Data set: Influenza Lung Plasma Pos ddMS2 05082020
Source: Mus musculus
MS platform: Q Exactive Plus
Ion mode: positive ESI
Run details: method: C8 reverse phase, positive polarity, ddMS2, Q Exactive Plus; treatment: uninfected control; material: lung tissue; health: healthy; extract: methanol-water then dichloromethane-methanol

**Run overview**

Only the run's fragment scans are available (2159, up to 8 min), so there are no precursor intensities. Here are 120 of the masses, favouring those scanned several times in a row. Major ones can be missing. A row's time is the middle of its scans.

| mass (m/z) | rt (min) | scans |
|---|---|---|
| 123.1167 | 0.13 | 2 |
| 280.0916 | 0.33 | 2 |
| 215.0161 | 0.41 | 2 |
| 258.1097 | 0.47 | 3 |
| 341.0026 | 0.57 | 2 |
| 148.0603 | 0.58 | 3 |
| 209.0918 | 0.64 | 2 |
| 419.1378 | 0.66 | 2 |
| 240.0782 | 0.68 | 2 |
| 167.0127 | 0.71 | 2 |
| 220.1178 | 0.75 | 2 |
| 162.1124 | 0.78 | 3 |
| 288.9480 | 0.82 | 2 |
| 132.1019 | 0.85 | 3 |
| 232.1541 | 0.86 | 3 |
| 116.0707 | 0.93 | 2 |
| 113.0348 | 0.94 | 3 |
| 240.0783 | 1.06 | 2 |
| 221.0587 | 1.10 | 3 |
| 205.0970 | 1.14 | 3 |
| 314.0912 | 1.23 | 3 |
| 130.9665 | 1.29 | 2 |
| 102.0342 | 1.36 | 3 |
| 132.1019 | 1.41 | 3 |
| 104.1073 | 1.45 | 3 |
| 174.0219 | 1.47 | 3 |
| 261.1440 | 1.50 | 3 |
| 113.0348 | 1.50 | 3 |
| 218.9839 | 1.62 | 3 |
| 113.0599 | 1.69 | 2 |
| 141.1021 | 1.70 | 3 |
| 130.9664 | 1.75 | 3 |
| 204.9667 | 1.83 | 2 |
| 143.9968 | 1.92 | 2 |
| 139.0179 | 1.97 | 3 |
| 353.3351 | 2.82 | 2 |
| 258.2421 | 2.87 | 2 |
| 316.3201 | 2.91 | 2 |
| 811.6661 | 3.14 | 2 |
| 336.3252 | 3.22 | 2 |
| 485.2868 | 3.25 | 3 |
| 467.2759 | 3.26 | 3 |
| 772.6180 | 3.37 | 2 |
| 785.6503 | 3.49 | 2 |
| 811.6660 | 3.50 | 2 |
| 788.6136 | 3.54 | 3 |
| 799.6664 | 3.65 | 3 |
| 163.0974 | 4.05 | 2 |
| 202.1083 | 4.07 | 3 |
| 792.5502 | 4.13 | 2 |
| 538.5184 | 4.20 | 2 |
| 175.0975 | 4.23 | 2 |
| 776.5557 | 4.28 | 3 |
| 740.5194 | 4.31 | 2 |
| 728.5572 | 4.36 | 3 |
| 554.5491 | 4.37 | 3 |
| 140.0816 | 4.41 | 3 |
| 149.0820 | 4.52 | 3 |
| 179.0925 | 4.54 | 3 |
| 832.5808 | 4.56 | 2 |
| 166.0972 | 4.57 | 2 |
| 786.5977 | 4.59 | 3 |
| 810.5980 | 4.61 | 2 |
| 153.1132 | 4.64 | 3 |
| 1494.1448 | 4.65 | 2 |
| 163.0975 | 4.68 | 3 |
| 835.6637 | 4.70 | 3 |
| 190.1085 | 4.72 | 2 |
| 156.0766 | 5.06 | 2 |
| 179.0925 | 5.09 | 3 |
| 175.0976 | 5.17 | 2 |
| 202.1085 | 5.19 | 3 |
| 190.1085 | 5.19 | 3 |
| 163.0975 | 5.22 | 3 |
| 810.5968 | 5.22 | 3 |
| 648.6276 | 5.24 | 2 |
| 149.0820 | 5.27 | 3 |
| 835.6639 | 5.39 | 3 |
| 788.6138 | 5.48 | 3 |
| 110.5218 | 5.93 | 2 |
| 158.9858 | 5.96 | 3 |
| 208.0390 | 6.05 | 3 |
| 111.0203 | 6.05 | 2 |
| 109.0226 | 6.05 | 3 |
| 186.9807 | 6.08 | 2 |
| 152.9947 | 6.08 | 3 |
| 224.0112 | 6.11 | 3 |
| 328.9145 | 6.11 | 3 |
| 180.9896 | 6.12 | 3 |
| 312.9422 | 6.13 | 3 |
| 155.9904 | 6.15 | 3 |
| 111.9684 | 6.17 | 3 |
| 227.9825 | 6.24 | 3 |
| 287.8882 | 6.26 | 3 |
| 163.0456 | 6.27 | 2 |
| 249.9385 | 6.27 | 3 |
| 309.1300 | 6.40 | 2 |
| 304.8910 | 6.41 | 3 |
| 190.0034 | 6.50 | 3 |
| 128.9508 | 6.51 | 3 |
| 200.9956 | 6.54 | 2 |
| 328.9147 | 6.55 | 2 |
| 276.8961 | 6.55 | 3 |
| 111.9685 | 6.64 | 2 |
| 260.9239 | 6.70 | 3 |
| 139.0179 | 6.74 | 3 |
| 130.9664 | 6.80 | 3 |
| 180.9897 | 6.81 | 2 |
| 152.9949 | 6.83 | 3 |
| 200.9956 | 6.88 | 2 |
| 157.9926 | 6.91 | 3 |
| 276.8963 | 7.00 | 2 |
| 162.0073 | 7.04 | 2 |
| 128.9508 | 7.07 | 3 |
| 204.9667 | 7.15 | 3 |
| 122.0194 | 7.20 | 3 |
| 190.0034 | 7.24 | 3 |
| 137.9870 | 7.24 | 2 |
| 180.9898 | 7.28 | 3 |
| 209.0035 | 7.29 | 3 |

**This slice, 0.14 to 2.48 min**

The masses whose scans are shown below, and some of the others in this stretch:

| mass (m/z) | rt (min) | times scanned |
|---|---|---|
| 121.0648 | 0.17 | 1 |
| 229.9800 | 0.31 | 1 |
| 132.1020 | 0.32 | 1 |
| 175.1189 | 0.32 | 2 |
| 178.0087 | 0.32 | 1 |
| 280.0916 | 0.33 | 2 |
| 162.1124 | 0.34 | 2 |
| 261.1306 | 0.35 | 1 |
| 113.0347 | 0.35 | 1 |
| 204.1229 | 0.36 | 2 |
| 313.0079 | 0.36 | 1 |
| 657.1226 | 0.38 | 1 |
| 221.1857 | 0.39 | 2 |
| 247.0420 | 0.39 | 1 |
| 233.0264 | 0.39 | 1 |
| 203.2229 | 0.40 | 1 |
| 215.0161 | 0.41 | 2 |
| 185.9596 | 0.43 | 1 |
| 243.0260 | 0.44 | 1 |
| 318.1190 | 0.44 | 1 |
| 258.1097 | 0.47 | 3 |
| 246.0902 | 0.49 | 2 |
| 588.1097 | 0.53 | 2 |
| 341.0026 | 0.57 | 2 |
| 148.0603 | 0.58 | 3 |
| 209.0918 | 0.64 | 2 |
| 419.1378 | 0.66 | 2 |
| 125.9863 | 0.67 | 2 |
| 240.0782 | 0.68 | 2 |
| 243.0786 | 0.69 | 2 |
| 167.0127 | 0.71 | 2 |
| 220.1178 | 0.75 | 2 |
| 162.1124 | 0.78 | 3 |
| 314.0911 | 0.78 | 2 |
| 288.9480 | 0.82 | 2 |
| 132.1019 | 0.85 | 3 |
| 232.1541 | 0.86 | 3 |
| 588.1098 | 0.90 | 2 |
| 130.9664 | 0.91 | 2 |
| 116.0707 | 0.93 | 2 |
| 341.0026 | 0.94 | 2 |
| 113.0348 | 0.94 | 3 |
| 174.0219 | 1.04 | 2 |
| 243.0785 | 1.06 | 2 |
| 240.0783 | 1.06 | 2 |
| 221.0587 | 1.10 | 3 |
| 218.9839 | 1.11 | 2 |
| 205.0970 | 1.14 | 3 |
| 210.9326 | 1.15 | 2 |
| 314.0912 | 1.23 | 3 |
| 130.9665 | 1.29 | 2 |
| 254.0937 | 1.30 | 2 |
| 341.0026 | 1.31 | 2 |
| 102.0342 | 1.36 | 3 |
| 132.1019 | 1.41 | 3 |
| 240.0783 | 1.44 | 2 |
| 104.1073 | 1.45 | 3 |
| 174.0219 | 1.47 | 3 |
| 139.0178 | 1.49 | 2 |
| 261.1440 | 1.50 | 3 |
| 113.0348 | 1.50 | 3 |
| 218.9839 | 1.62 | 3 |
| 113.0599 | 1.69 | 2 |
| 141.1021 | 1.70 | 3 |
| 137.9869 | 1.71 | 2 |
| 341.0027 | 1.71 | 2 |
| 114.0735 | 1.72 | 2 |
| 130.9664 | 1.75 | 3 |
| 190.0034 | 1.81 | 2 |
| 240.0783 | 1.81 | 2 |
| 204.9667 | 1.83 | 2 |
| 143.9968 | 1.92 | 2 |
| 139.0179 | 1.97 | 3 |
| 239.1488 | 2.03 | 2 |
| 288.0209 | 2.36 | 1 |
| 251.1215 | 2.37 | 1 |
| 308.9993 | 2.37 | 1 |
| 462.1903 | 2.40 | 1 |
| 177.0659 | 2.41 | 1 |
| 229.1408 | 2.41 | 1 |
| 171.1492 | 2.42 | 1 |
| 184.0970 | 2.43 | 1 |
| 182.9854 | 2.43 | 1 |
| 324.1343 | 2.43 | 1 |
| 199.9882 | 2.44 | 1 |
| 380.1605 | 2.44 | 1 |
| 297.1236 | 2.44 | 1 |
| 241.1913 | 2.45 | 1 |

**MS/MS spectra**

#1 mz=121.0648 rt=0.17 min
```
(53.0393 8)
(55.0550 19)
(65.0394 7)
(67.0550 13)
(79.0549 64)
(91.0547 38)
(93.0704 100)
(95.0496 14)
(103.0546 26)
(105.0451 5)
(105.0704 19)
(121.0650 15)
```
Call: Composition C8H9O+; not identified further. Likely class: Benzene and substituted derivatives.
Peaks: 53.0393 C4H5+ | 55.0550 C4H7+ | 65.0394 C5H5+ | 67.0550 C5H7+ | 79.0549 C6H7+ | 91.0547 C7H7+ | 93.0704 C7H9+ | 95.0496 C6H7O+ | 103.0546 C8H7+ | 121.0650 C8H9O+ (precursor)

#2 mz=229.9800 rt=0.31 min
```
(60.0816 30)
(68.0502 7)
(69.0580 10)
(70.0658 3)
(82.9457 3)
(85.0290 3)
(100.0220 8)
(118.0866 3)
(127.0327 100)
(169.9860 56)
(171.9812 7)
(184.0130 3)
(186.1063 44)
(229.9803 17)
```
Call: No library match. No confident formula.

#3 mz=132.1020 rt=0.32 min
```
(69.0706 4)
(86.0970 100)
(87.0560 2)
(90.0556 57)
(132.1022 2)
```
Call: [M+H]+ of C6H13NO2; a weak lead is Leucine, CC(C)CC(N)C(=O)O or something close to it. Likely class: Carboxylic acids and derivatives.
Peaks: 69.0706 C5H9+ | 86.0970 C5H12N+ | 90.0556 C3H8NO2+ | 132.1022 C6H14NO2+ (precursor)

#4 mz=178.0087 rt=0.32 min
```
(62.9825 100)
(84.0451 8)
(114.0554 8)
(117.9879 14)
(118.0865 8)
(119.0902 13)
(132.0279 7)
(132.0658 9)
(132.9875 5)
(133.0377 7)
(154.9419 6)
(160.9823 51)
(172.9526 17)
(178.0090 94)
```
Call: Likely inorganic or metal-containing ion. A better scan would help confirm this.

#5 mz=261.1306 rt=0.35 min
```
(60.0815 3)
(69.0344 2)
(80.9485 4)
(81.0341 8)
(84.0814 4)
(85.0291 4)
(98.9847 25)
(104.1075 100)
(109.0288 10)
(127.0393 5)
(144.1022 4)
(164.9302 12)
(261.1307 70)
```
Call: Likely inorganic or metal-containing ion. A better scan would help confirm this.

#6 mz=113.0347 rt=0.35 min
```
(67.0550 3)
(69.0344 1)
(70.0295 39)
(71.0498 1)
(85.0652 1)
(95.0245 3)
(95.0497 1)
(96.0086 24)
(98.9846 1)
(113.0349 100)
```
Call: [M+H]+ of C4H4N2O2, probably Uracil, O=c1cc[nH]c(=O)[nH]1. Likely class: Diazines.
Peaks: 70.0295 C3H4NO+ | 95.0245 C4H3N2O+ | 96.0086 C4H2NO2+ | 113.0349 C4H5N2O2+ (precursor)
Possible structures for C4H4N2O2 [M+H]+ (probability): Uracil, O=c1cc[nH]c(=O)[nH]1, p=0.80 | other, p=0.20

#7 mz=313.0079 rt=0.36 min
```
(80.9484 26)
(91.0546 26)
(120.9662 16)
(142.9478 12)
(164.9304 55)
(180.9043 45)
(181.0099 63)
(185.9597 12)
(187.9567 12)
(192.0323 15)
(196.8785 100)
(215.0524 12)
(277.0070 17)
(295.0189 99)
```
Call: Likely iron adduct ion: FeC14H13N2OS+.

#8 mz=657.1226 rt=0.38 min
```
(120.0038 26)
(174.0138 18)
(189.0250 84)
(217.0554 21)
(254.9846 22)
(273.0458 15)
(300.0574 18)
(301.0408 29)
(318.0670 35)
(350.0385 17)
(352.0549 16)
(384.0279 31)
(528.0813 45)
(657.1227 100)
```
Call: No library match. Formula candidates: C26H29N2O16S+, score 0.20.

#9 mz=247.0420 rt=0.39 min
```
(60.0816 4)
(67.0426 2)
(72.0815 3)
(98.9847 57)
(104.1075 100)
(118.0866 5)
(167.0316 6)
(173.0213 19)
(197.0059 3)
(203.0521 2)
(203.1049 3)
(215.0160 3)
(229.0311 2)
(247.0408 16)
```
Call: Tentative composition C7H12NaO8+. Much of the strong signal is not assigned to this ion.

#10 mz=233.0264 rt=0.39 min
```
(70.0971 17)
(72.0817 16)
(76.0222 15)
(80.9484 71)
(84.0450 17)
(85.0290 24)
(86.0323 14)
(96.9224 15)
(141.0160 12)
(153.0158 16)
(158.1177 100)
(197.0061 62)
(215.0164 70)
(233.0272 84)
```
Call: Likely formula C6H10O8 ([M+Na]+, ion C6H10NaO8+).

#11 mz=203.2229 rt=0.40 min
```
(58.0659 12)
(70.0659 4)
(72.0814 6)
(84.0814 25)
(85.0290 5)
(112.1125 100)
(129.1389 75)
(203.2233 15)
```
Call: Composition C10H27N4+; not identified further. Likely class: Organonitrogen compounds.
Peaks: 58.0659 C3H8N+ | 70.0659 C4H8N+ | 72.0814 C4H10N+ | 84.0814 C5H10N+ | 129.1389 C7H17N2+ | 203.2233 C10H27N4+ (precursor)

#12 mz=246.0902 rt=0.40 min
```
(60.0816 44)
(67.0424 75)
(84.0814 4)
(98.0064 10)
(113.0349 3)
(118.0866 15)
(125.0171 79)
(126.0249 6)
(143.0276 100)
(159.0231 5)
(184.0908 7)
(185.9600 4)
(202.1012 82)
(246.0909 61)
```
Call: Likely formula C9H16N3O3S ([M]+, ion C9H16N3O3S+). Likely class: Carboxylic acids and derivatives.
Peaks: 60.0816 C3H10N+ | 98.0064 C4H4NS+ | 118.0866 C5H12NO2+ | 125.0171 C5H5N2S+ | 143.0276 C5H7N2OS+ | 159.0231 C5H7N2O2S+ | 184.0908 C8H14N3S+ | 202.1012 C8H16N3OS+ | 246.0909 C9H16N3O3S+ (precursor)
Possible structures (probability): C[N+](C)(C)C(C(=O)[O-])C(O)c1c[nH]c(=S)[nH]1 as [M+H]+, p=0.27 | C[N+](C)(C)C(Cc1cnc(SO)[nH]1)C(=O)O as [M]+, p=0.21 | other, p=0.52

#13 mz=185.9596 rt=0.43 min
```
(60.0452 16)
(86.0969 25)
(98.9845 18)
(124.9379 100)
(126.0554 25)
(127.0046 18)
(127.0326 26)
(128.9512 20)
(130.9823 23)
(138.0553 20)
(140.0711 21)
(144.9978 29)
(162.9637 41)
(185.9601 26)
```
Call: Likely inorganic or metal-containing ion. A better scan would help confirm this.

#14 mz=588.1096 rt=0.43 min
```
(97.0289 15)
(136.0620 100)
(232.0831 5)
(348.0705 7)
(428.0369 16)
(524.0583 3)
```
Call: Likely CCOC1OC(COP(=O)(O)OP(=O)(O)OCC2OC(n3cnc4c(N)ncnc43)C(O)C2O)C(O)C1O or a close isomer (C17H27N5O14P2, [M+H]+). Likely class: Purine nucleotides.
Peaks: 97.0289 C5H5O2+ | 136.0620 C5H6N5+

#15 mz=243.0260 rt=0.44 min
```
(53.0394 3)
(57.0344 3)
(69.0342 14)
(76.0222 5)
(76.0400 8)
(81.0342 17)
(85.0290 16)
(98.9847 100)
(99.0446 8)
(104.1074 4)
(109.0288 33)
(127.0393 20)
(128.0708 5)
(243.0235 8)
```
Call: [M+H-H2O]+ of C6H13O9P; a weak lead is Glucose 6-phosphate, O=P(O)(O)OCC1OC(O)C(O)C(O)C1O or something close to it. Likely class: Organooxygen compounds.
Peaks: 69.0342 C4H5O+ | 81.0342 C5H5O+ | 85.0290 C4H5O2+ | 98.9847 H4O4P+ | 99.0446 C5H7O2+ | 109.0288 C6H5O2+ | 127.0393 C6H7O3+
Possible structures (probability): Glucose 6-phosphate, O=P(O)(O)OCC1OC(O)C(O)C(O)C1O as [M+H-H2O]+, p=0.13 | O=P1(O)OCC2OC(O)C(O)C(O)C2O1 as [M+H]+, p=0.05 | other, p=0.82

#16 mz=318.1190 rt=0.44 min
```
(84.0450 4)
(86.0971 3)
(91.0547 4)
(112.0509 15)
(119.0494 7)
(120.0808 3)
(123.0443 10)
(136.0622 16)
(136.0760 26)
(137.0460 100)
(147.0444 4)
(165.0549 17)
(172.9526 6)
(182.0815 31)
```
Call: Tentative composition C13H20NO8+. Possibly formed in the source.
Peaks: 91.0547 C7H7+ | 119.0494 C8H7O+ | 123.0443 C7H7O2+ | 136.0760 C8H10NO+ | 137.0460 C4H9O5+ | 165.0549 C9H9O3+ | 182.0815 C9H12NO3+

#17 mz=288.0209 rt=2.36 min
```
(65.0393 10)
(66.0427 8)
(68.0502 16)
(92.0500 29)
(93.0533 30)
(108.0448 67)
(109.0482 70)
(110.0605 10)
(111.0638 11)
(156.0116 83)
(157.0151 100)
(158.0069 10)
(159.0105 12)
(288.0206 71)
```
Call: Tentative composition C10H11ClN3O3S+. A better scan would help confirm this.
Peaks: 65.0393 C5H5+ | 68.0502 C4H6N+ | 92.0500 C6H6N+ | 108.0448 C6H6NO+ | 110.0605 C6H8NO+ | 156.0116 C6H6NO2S+ | 159.0105 C4H5N3O2S+• | 288.0206 C10H11ClN3O3S+ (precursor)

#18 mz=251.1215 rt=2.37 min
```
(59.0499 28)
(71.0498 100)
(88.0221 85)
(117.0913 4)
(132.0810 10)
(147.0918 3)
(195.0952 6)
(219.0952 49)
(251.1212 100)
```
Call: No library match. Formula candidates: C13H19N2OS+, score 0.56. The first would be C13H18N2OS as [M+H]+. If C13H19N2OS+: fragment formulas: 219.0952 C12H15N2S+, 195.0952 C10H15N2S+, 132.0810 C9H10N+, 88.0221 C3H6NS+, 71.0498 C4H7O+, 59.0499 C3H7O+.

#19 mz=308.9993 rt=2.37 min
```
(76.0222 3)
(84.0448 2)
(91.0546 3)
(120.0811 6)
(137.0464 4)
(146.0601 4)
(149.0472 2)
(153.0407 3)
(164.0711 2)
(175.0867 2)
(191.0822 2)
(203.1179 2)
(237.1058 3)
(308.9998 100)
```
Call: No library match. No confident formula. Small ions: 91.0546 C7H7+, 84.0448 C4H6NO+.

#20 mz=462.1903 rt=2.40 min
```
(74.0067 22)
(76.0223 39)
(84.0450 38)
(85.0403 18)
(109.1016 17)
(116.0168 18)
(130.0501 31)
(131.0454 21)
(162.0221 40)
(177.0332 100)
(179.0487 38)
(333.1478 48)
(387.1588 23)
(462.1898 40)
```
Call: Likely formula C19H31N3O8S ([M+H]+, ion C19H32N3O8S+). Likely class: Carboxylic acids and derivatives.
Peaks: 74.0067 C2H4NS+ | 76.0223 C2H6NS+ | 84.0450 C4H6NO+ | 85.0403 C3H5N2O+ | 109.1016 C8H13+ | 116.0168 C4H6NOS+ | 130.0501 C5H8NO3+ | 131.0454 C4H7N2O3+ | 162.0221 C5H8NO3S+ | 177.0332 C5H9N2O3S+ | 179.0487 C5H11N2O3S+ | 333.1478 C14H25N2O5S+ | 387.1588 C17H27N2O6S+ | 462.1898 C19H32N3O8S+ (precursor)
Possible structures for C19H31N3O8S [M+H]+ (probability): CCCCCC1OC(=O)CC1SCC(NC(=O)CCC(N)C(=O)O)C(=O)NCC(=O)O (in silico), p=0.08 | CCCCC=CC(CC(=O)O)SCC(NC(=O)CCC(N)C(=O)O)C(=O)NCC(=O)O (in silico), p=0.03 | other, p=0.89

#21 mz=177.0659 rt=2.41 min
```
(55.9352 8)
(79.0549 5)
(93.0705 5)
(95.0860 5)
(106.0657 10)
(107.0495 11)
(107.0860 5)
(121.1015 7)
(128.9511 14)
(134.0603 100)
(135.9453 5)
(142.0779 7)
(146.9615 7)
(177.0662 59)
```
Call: [M+H]+ of C9H8N2O2; best candidate, uncertain: Pemoline, NC1=NC(=O)C(c2ccccc2)O1.
Peaks: 79.0549 C6H7+ | 93.0705 C7H9+ | 106.0657 C7H8N+ | 107.0495 C7H7O+ | 134.0603 C8H8NO+ | 177.0662 C9H9N2O2+ (precursor)
Possible structures for C9H8N2O2 [M+H]+ (probability): Pemoline, NC1=NC(=O)C(c2ccccc2)O1, p=0.53 | other, p=0.47

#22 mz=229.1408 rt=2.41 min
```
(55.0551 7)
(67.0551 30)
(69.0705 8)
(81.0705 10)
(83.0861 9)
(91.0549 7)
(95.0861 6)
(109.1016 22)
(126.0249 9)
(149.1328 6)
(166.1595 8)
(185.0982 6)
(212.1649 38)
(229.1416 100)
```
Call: Composition C10H22NaO4+; not identified further. Another ion of the same compound would help confirm this.
Peaks: 55.0551 C4H7+ | 67.0551 C5H7+ | 69.0705 C5H9+ | 81.0705 C6H9+ | 83.0861 C6H11+ | 91.0549 C7H7+ | 95.0861 C7H11+ | 109.1016 C8H13+ | 229.1416 C10H22NaO4+ (precursor)

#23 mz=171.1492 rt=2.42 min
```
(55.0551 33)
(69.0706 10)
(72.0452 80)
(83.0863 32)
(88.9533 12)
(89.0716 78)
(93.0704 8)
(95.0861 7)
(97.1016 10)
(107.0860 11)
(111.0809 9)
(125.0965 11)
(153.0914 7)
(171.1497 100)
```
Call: Likely formula C9H18N2O ([M+H]+, ion C9H19N2O+).
Peaks: 55.0551 C4H7+ | 69.0706 C5H9+ | 72.0452 C3H6NO+ | 83.0863 C6H11+ | 89.0716 C3H9N2O+ | 93.0704 C7H9+ | 95.0861 C7H11+ | 97.1016 C7H13+ | 107.0860 C8H11+ | 111.0809 C7H11O+ | 125.0965 C8H13O+ | 171.1497 C9H19N2O+ (precursor)
Possible structures for C9H18N2O [M+H]+ (probability): 3-Cyclohexyl-1,1-dimethylurea, CN(C)C(=O)NC1CCCCC1, p=0.38 | other, p=0.62

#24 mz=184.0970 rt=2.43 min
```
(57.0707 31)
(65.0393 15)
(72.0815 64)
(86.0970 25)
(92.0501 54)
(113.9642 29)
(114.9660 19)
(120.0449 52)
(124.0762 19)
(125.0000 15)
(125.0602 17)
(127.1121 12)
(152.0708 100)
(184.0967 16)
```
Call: Tentative composition C9H14NO3+. Possibly formed in the source.
Peaks: 57.0707 C4H9+ | 65.0393 C5H5+ | 72.0815 C4H10N+ | 86.0970 C5H12N+ | 92.0501 C6H6N+ | 120.0449 C7H6NO+ | 124.0762 C7H10NO+ | 125.0602 C7H9O2+ | 152.0708 C8H10NO2+ | 184.0967 C9H14NO3+ (precursor)

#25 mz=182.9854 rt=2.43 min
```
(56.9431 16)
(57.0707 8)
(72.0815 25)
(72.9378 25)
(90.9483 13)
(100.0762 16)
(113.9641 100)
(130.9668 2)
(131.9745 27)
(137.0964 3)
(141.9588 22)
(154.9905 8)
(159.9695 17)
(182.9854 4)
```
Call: Likely iron adduct ion: FeC5H7N2O2+.

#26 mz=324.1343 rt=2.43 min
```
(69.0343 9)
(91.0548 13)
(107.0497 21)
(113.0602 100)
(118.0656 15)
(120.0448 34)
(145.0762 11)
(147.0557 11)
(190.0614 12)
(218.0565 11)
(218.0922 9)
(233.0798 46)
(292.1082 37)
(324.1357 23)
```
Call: Composition C18H18N3O3+; not identified further. A better scan would help confirm this.
Peaks: 69.0343 C4H5O+ | 91.0548 C7H7+ | 107.0497 C7H7O+ | 113.0602 C6H9O2+ | 118.0656 C8H8N+ | 120.0448 C7H6NO+ | 145.0762 C9H9N2+ | 147.0557 C8H7N2O+ | 190.0614 C9H8N3O2+ | 218.0565 C10H8N3O3+ | 233.0798 C11H11N3O3+• | 292.1082 C17H14N3O2+ | 324.1357 C18H18N3O3+ (precursor)

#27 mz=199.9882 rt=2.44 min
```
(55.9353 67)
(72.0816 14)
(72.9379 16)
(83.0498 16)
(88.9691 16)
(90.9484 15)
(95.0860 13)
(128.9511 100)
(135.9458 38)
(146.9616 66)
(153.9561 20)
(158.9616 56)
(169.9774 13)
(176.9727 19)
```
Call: Likely inorganic or metal-containing ion.

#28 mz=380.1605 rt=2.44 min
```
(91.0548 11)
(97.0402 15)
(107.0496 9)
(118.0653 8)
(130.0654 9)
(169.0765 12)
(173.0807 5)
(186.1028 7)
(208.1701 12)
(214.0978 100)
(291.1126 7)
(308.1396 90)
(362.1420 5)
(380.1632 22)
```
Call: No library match. Formula candidates: C21H22N3O4+, score 0.60. The first would be C21H21N3O4 as [M+H]+. If C21H22N3O4+: fragments: 308.1396 C18H18N3O2+, 214.0978 C12H12N3O+, 186.1028 C11H12N3+, 173.0807 C8H13O4+, 169.0765 C11H9N2+, 130.0654 C9H8N+, 118.0653 C8H8N+, 107.0496 C7H7O+, 97.0402 C4H5N2O+, 91.0548 C7H7+.

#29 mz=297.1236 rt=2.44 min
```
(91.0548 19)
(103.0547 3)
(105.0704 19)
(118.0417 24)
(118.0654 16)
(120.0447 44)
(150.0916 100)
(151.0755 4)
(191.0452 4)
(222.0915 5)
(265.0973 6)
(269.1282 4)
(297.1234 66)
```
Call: Likely formula C17H16N2O3 ([M+H]+, ion C17H17N2O3+).
Peaks: 91.0548 C7H7+ | 105.0704 C8H9+ | 118.0417 C8H6O+• | 118.0654 C8H8N+ | 120.0447 C7H6NO+ | 150.0916 C9H12NO+ | 151.0755 C9H11O2+ | 222.0915 C15H12NO+ | 265.0973 C16H13N2O2+ | 297.1234 C17H17N2O3+ (precursor)

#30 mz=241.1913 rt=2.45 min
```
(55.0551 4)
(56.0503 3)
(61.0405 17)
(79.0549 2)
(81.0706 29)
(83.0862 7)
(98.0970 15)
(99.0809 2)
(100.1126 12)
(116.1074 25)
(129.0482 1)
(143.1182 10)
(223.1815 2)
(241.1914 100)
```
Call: [M+H]+ of C13H24N2O2; best candidate, uncertain: 1-cyclohexyl-3-(4-hydroxycyclohexyl)urea, O=C(NC1CCCCC1)NC1CCC(O)CC1. Likely class: Organooxygen compounds.
Peaks: 55.0551 C4H7+ | 56.0503 C3H6N+ | 79.0549 C6H7+ | 81.0706 C6H9+ | 83.0862 C6H11+ | 98.0970 C6H12N+ | 99.0809 C6H11O+ | 100.1126 C6H14N+ | 116.1074 C6H14NO+ | 143.1182 C7H15N2O+ | 223.1815 C13H23N2O+ | 241.1914 C13H25N2O2+ (precursor)
Possible structures for C13H24N2O2 [M+H]+ (probability): 1-cyclohexyl-3-(4-hydroxycyclohexyl)urea, O=C(NC1CCCCC1)NC1CCC(O)CC1, p=0.64 | other, p=0.36

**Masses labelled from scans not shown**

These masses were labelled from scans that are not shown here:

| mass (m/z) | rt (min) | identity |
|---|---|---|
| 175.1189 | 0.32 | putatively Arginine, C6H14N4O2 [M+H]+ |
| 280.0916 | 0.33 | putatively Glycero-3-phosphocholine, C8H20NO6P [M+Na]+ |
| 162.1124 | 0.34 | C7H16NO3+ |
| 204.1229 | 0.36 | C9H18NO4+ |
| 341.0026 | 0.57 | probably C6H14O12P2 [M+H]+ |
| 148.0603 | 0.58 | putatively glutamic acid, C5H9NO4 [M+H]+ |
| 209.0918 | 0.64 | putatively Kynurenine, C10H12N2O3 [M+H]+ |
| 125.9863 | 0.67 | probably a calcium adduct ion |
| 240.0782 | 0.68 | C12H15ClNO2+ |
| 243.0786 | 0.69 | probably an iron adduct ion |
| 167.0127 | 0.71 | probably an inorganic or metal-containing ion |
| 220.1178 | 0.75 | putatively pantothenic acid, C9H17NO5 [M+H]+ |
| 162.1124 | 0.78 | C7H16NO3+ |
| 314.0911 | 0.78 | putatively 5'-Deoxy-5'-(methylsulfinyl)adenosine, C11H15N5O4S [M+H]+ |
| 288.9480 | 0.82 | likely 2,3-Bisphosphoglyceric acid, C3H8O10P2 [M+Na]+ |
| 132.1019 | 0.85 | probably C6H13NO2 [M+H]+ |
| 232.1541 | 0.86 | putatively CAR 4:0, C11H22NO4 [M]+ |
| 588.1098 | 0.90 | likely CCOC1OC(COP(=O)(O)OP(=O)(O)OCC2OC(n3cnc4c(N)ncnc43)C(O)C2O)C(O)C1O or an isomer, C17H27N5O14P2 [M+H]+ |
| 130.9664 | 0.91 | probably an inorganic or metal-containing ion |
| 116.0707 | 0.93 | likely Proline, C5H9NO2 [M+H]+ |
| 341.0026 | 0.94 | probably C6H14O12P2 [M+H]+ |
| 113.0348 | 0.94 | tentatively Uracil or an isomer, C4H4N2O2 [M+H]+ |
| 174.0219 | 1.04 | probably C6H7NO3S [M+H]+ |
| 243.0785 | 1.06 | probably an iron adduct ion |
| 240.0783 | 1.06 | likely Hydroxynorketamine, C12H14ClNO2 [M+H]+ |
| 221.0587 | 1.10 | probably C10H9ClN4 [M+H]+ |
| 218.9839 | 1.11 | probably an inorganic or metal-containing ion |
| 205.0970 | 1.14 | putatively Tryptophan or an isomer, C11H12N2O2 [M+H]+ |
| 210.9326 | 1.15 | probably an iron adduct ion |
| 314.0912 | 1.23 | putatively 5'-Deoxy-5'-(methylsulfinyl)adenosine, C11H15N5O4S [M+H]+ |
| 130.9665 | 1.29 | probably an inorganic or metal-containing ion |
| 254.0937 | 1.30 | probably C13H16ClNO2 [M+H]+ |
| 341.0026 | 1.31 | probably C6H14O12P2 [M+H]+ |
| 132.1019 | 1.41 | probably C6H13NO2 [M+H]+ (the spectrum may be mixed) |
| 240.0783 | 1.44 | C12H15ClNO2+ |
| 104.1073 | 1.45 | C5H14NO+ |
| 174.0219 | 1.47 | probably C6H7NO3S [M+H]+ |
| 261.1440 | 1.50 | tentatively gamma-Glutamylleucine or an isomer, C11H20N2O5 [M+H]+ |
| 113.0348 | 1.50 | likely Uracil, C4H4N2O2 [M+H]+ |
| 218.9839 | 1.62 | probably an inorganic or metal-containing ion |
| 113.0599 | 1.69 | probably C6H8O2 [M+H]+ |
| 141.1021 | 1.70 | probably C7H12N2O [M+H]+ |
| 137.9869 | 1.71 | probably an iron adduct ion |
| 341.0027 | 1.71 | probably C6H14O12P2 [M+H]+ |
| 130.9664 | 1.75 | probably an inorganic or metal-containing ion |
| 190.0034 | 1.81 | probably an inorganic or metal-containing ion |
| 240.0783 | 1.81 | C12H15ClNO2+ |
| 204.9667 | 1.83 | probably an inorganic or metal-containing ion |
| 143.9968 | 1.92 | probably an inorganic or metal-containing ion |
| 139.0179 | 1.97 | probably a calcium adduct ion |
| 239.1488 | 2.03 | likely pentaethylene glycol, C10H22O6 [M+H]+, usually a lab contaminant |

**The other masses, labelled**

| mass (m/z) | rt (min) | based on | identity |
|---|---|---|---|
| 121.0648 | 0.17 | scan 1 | C8H9O+ |
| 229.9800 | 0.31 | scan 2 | unlabelled |
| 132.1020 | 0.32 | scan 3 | tentatively Leucine or an isomer, C6H13NO2 [M+H]+ |
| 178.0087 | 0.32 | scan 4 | probably an inorganic or metal-containing ion |
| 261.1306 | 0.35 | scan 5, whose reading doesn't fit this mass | unlabelled |
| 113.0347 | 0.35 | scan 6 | likely Uracil, C4H4N2O2 [M+H]+ |
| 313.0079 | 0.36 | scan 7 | probably an iron adduct ion |
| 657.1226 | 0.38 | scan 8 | unlabelled |
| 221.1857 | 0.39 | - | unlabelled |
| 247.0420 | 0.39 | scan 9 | tentatively C7H12NaO8+ (the spectrum may be mixed) |
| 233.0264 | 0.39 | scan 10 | probably C6H10O8 [M+Na]+ |
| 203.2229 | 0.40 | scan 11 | C10H27N4+ |
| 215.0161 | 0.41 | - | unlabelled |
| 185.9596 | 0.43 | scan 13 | probably an inorganic or metal-containing ion |
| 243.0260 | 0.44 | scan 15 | tentatively Glucose 6-phosphate or an isomer, C6H13O9P [M+H-H2O]+ |
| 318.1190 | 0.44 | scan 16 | tentatively C13H20NO8+ |
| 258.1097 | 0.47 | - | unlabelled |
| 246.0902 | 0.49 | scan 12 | probably C9H16N3O3S [M]+ |
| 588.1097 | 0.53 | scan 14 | likely CCOC1OC(COP(=O)(O)OP(=O)(O)OCC2OC(n3cnc4c(N)ncnc43)C(O)C2O)C(O)C1O or an isomer, C17H27N5O14P2 [M+H]+ |
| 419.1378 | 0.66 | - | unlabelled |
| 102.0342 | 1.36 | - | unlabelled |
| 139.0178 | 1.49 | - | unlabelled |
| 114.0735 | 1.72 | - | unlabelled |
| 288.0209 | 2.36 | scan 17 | tentatively C10H11ClN3O3S+ |
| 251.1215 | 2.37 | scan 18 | unlabelled |
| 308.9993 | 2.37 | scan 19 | unlabelled |
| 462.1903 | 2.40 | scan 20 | probably C19H31N3O8S [M+H]+ |
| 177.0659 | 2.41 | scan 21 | tentatively Pemoline, C9H8N2O2 [M+H]+ |
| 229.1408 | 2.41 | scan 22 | probably C10H22NaO4+ |
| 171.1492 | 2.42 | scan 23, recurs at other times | probably C9H18N2O [M+H]+ (perhaps background, or a peak's tail) |
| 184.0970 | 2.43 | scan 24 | tentatively C9H14NO3+ |
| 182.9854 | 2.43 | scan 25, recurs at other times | probably an iron adduct ion (perhaps background, or a peak's tail) |
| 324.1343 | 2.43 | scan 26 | probably C18H18N3O3+ |
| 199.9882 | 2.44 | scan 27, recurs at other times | probably an inorganic or metal-containing ion (perhaps background, or a peak's tail) |
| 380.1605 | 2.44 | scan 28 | unlabelled |
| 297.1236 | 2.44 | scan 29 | probably C17H16N2O3 [M+H]+ |
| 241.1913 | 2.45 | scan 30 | tentatively 1-cyclohexyl-3-(4-hydroxycyclohexyl)urea, C13H24N2O2 [M+H]+ |